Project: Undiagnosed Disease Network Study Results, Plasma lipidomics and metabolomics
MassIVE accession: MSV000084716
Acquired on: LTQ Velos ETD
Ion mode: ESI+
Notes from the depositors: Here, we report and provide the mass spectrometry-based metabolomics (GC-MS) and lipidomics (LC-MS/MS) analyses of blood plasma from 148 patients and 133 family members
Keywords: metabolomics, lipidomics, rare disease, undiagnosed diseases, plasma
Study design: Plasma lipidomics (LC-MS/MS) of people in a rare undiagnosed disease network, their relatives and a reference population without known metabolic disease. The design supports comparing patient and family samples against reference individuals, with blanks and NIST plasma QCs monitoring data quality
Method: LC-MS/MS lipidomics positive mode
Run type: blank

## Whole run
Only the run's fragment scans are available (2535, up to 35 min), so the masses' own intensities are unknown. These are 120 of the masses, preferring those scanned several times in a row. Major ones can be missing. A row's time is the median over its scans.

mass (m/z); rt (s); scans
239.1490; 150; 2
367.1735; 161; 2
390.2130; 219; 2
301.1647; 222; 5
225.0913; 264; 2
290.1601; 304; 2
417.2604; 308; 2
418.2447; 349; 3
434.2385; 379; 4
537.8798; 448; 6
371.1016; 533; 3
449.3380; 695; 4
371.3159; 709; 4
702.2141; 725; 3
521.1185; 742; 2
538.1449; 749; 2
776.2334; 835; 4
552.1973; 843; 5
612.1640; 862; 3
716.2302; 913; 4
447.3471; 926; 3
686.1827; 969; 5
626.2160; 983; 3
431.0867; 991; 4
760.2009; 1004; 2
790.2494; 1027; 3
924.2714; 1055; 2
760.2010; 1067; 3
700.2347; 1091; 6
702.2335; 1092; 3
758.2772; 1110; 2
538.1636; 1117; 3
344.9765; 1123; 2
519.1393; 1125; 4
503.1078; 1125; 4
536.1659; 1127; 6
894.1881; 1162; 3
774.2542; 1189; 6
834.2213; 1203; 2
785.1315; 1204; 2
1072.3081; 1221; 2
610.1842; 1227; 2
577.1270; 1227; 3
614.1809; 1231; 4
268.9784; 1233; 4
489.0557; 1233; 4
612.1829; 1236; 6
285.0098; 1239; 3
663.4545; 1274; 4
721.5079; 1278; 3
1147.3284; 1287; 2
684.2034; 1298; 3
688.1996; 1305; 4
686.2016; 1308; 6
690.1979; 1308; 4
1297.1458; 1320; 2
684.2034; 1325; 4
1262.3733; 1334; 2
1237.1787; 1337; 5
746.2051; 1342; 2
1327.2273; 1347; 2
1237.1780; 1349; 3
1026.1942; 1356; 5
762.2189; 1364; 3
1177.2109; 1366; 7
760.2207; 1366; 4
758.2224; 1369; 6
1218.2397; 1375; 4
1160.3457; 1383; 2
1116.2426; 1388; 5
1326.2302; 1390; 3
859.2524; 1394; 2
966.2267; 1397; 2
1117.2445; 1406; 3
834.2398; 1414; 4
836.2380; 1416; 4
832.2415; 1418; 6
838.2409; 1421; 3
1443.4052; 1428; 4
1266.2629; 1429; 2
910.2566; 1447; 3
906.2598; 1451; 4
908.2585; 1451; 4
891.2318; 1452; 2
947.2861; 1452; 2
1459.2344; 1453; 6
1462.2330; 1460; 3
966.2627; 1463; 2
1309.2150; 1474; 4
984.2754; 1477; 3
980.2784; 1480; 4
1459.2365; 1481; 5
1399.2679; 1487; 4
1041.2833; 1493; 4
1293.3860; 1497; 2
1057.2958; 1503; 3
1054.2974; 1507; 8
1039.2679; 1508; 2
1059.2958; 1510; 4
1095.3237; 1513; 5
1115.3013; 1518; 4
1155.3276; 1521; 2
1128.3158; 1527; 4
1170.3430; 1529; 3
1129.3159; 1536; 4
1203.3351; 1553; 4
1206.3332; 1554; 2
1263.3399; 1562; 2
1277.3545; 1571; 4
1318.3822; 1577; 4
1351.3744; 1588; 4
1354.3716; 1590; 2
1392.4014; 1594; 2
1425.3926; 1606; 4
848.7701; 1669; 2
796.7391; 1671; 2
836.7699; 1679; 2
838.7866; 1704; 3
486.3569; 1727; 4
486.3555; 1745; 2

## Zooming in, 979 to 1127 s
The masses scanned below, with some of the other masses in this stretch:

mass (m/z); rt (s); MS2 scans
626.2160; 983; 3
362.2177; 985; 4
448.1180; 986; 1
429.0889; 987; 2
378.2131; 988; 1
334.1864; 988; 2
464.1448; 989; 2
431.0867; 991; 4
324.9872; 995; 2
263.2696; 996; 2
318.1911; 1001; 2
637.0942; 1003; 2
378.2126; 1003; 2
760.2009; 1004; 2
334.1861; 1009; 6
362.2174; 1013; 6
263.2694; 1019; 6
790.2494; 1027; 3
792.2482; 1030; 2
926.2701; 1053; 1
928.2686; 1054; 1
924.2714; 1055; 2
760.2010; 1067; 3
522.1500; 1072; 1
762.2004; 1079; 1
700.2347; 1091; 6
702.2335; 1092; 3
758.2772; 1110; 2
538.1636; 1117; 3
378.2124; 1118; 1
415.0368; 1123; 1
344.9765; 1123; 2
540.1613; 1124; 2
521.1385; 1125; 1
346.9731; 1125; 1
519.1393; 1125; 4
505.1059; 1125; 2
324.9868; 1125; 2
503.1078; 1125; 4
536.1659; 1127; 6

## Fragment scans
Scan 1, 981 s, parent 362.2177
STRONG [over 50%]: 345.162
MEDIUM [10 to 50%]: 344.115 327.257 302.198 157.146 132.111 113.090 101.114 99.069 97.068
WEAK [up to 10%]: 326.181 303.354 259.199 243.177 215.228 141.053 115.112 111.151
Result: Composition C17H32NO7+; not identified further. A better scan would help confirm this.

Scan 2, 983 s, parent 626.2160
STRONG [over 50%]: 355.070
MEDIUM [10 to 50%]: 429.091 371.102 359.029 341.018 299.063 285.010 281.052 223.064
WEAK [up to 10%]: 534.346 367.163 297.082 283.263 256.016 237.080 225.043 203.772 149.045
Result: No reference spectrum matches. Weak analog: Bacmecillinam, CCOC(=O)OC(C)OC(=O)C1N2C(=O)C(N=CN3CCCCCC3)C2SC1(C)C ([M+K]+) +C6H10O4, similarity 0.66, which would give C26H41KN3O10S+. Formula: undetermined.

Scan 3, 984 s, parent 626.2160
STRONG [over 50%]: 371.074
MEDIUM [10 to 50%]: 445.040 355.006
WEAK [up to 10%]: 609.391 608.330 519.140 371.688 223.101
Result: Reads as siloxane background ion. A better scan would help confirm this.

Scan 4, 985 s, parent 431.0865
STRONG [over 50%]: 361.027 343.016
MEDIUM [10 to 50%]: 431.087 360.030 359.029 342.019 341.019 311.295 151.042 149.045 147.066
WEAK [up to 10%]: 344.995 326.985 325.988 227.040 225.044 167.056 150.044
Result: Reads as metal adduct ion.

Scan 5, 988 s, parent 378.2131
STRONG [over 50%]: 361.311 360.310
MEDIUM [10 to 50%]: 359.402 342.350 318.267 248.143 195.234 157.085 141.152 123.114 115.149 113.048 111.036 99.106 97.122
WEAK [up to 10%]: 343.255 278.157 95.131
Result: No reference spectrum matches. Formula: undetermined.

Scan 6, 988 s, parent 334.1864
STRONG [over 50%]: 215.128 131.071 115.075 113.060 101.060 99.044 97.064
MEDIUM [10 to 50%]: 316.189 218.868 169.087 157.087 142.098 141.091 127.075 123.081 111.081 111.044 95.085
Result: Best ion formula, uncertain: C15H28NO7+. The call may need more than this one scan.
Assigned peaks: 95.085 C7H11+ | 97.064 C6H9O+ | 99.044 C5H7O2+ | 101.060 C5H9O2+ | 111.044 C6H7O2+ | 111.081 C7H11O+ | 113.060 C6H9O2+ | 115.075 C6H11O2+ | 123.081 C8H11O+ | 127.075 C7H11O2+ | 131.071 C6H11O3+ | 141.091 C8H13O2+ | 157.087 C8H13O3+ | 169.087 C9H13O3+ | 215.128 C11H19O4+

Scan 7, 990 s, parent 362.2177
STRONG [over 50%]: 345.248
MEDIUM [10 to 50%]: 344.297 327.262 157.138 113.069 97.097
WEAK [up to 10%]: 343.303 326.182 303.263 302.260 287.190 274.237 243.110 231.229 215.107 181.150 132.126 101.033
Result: Composition C17H32NO7+; not identified further. A better scan would help confirm this.

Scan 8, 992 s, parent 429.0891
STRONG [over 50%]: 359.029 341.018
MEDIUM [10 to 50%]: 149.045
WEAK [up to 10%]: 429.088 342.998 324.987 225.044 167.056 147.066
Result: Reads as siloxane background ion.

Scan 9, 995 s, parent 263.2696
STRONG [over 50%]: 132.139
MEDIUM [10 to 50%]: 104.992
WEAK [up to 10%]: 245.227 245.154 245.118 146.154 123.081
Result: Best ion formula, uncertain: C14H35N2O2+.
Assigned peaks: 132.139 C7H18NO+

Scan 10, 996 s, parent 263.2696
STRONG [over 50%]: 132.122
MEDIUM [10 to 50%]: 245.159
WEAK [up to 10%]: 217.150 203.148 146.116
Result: Best ion formula, uncertain: C14H35N2O2+. A better scan would help confirm this. Some main peaks are unassigned, so the spectrum may be mixed.

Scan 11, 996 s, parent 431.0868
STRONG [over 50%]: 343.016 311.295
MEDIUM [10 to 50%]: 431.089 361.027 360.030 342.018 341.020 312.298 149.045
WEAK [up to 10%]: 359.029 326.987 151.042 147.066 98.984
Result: Reads as metal adduct ion.

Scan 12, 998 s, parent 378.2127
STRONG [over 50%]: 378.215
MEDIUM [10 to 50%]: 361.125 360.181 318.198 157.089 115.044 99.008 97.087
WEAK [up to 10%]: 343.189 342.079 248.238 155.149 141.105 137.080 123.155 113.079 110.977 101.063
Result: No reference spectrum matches. Formula: undetermined. Low-mass fragments fit 99.008 C4H3O3+.

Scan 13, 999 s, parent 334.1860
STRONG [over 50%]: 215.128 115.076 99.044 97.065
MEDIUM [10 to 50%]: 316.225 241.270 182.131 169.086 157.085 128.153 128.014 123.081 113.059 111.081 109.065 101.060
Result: Best ion formula, uncertain: C15H28NO7+. The call may need more than this one scan.
Assigned peaks: 97.065 C6H9O+ | 99.044 C5H7O2+ | 101.060 C5H9O2+ | 109.065 C7H9O+ | 111.081 C7H11O+ | 113.059 C6H9O2+ | 115.076 C6H11O2+ | 123.081 C8H11O+ | 157.085 C8H13O3+ | 169.086 C9H13O3+ | 215.128 C11H19O4+

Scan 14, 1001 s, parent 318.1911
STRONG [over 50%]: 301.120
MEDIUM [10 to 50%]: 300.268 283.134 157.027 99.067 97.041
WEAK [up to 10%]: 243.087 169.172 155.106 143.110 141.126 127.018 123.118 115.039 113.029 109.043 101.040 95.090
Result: Composition C15H28NO6+; not identified further. A better scan would help confirm this.

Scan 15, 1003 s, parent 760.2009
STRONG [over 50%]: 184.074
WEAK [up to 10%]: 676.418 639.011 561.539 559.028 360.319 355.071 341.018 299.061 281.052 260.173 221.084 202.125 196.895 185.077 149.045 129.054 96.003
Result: Reads as siloxane background ion. A better scan would help confirm this.

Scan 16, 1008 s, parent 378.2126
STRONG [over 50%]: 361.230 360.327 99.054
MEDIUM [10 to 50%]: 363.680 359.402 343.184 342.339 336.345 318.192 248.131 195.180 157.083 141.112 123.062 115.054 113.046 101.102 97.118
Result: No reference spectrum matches. Formula: undetermined. Mass differences fit C2H4O2 to 318.192. Low-mass fragments fit 115.054 C9H7+.

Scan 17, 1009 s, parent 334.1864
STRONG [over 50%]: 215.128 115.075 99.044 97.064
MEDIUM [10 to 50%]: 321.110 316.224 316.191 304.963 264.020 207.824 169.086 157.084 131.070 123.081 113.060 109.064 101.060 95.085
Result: Best ion formula, uncertain: C15H28NO7+. The call may need more than this one scan.
Assigned peaks: 95.085 C7H11+ | 97.064 C6H9O+ | 99.044 C5H7O2+ | 101.060 C5H9O2+ | 109.064 C7H9O+ | 113.060 C6H9O2+ | 115.075 C6H11O2+ | 123.081 C8H11O+ | 131.070 C6H11O3+ | 169.086 C9H13O3+ | 215.128 C11H19O4+

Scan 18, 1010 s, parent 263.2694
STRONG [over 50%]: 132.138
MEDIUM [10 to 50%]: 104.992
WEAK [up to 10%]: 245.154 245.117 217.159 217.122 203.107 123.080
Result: Best ion formula, uncertain: C14H35N2O2+.
Assigned peaks: 132.138 C7H18NO+

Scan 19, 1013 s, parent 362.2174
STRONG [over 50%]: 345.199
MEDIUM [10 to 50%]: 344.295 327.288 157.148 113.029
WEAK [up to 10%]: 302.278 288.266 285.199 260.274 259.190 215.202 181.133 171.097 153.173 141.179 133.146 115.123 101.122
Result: Composition C17H32NO7+; not identified further. A better scan would help confirm this.

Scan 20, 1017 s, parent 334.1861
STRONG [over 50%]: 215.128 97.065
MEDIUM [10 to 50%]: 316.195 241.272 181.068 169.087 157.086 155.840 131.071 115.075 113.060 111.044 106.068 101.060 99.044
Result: Best ion formula, uncertain: C15H28NO7+. The call may need more than this one scan.
Assigned peaks: 97.065 C6H9O+ | 99.044 C5H7O2+ | 101.060 C5H9O2+ | 111.044 C6H7O2+ | 113.060 C6H9O2+ | 115.075 C6H11O2+ | 131.071 C6H11O3+ | 157.086 C8H13O3+ | 169.087 C9H13O3+ | 215.128 C11H19O4+

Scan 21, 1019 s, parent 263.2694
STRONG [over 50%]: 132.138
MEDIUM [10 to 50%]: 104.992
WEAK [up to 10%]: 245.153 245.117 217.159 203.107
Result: Best ion formula, uncertain: C14H35N2O2+.
Assigned peaks: 132.138 C7H18NO+

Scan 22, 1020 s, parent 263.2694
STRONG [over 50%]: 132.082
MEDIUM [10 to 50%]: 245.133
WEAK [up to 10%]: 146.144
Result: Best ion formula, uncertain: C14H35N2O2+. A better scan would help confirm this. Some main peaks are unassigned, so the spectrum may be mixed.

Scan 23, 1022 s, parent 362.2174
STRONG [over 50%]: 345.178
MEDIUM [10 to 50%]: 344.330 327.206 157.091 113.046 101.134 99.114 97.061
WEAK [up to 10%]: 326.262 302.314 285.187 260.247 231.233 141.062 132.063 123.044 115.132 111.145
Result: Composition C17H32NO7+; not identified further. A better scan would help confirm this.

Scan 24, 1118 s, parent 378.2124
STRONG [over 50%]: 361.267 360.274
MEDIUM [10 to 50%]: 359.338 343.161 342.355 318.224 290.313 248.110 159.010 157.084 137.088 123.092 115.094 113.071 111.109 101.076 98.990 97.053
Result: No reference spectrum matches. Formula: undetermined. Low-mass fragments fit 123.092 C7H11N2+, 113.071 C5H9N2O+.

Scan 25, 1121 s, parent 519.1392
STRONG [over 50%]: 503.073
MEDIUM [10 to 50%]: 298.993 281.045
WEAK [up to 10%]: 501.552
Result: Reads as siloxane background ion. A better scan would help confirm this.

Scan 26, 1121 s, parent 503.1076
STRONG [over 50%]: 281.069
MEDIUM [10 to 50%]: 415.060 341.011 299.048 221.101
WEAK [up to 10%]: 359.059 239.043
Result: Reads as siloxane background ion. A better scan would help confirm this.

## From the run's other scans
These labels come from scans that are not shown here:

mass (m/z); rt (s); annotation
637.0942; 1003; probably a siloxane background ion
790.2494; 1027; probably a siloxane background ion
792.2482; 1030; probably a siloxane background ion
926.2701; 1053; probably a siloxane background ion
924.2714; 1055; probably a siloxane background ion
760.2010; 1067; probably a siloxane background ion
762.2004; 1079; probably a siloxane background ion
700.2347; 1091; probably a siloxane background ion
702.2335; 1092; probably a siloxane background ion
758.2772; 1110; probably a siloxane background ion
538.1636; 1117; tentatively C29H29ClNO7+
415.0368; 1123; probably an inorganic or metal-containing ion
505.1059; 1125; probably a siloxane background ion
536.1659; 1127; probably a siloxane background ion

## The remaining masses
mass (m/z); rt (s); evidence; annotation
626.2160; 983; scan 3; probably a siloxane background ion
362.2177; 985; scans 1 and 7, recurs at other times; probably C17H32NO7+ (perhaps background, or a peak's tail)
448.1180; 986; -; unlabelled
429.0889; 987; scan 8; probably a siloxane background ion
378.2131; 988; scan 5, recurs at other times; unlabelled (perhaps background, or a peak's tail)
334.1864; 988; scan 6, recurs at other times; tentatively C15H28NO7+ (perhaps background, or a peak's tail)
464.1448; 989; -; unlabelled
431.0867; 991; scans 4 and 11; probably a metal adduct ion
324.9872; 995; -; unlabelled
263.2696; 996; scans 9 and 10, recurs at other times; tentatively C14H35N2O2+ (perhaps background, or a peak's tail)
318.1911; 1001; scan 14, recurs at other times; probably C15H28NO6+ (perhaps background, or a peak's tail)
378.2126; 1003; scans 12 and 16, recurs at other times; unlabelled (perhaps background, or a peak's tail)
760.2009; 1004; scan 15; probably a siloxane background ion
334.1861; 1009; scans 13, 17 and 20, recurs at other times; tentatively C15H28NO7+ (perhaps background, or a peak's tail)
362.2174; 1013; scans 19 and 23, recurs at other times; probably C17H32NO7+ (perhaps background, or a peak's tail)
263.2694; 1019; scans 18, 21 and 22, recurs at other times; tentatively C14H35N2O2+ (perhaps background, or a peak's tail)
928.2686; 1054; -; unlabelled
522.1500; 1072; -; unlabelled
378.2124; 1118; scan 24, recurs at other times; unlabelled (perhaps background, or a peak's tail)
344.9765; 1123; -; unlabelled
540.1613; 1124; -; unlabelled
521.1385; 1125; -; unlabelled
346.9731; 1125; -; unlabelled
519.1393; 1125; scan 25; probably a siloxane background ion
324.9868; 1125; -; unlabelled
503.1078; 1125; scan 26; probably a siloxane background ion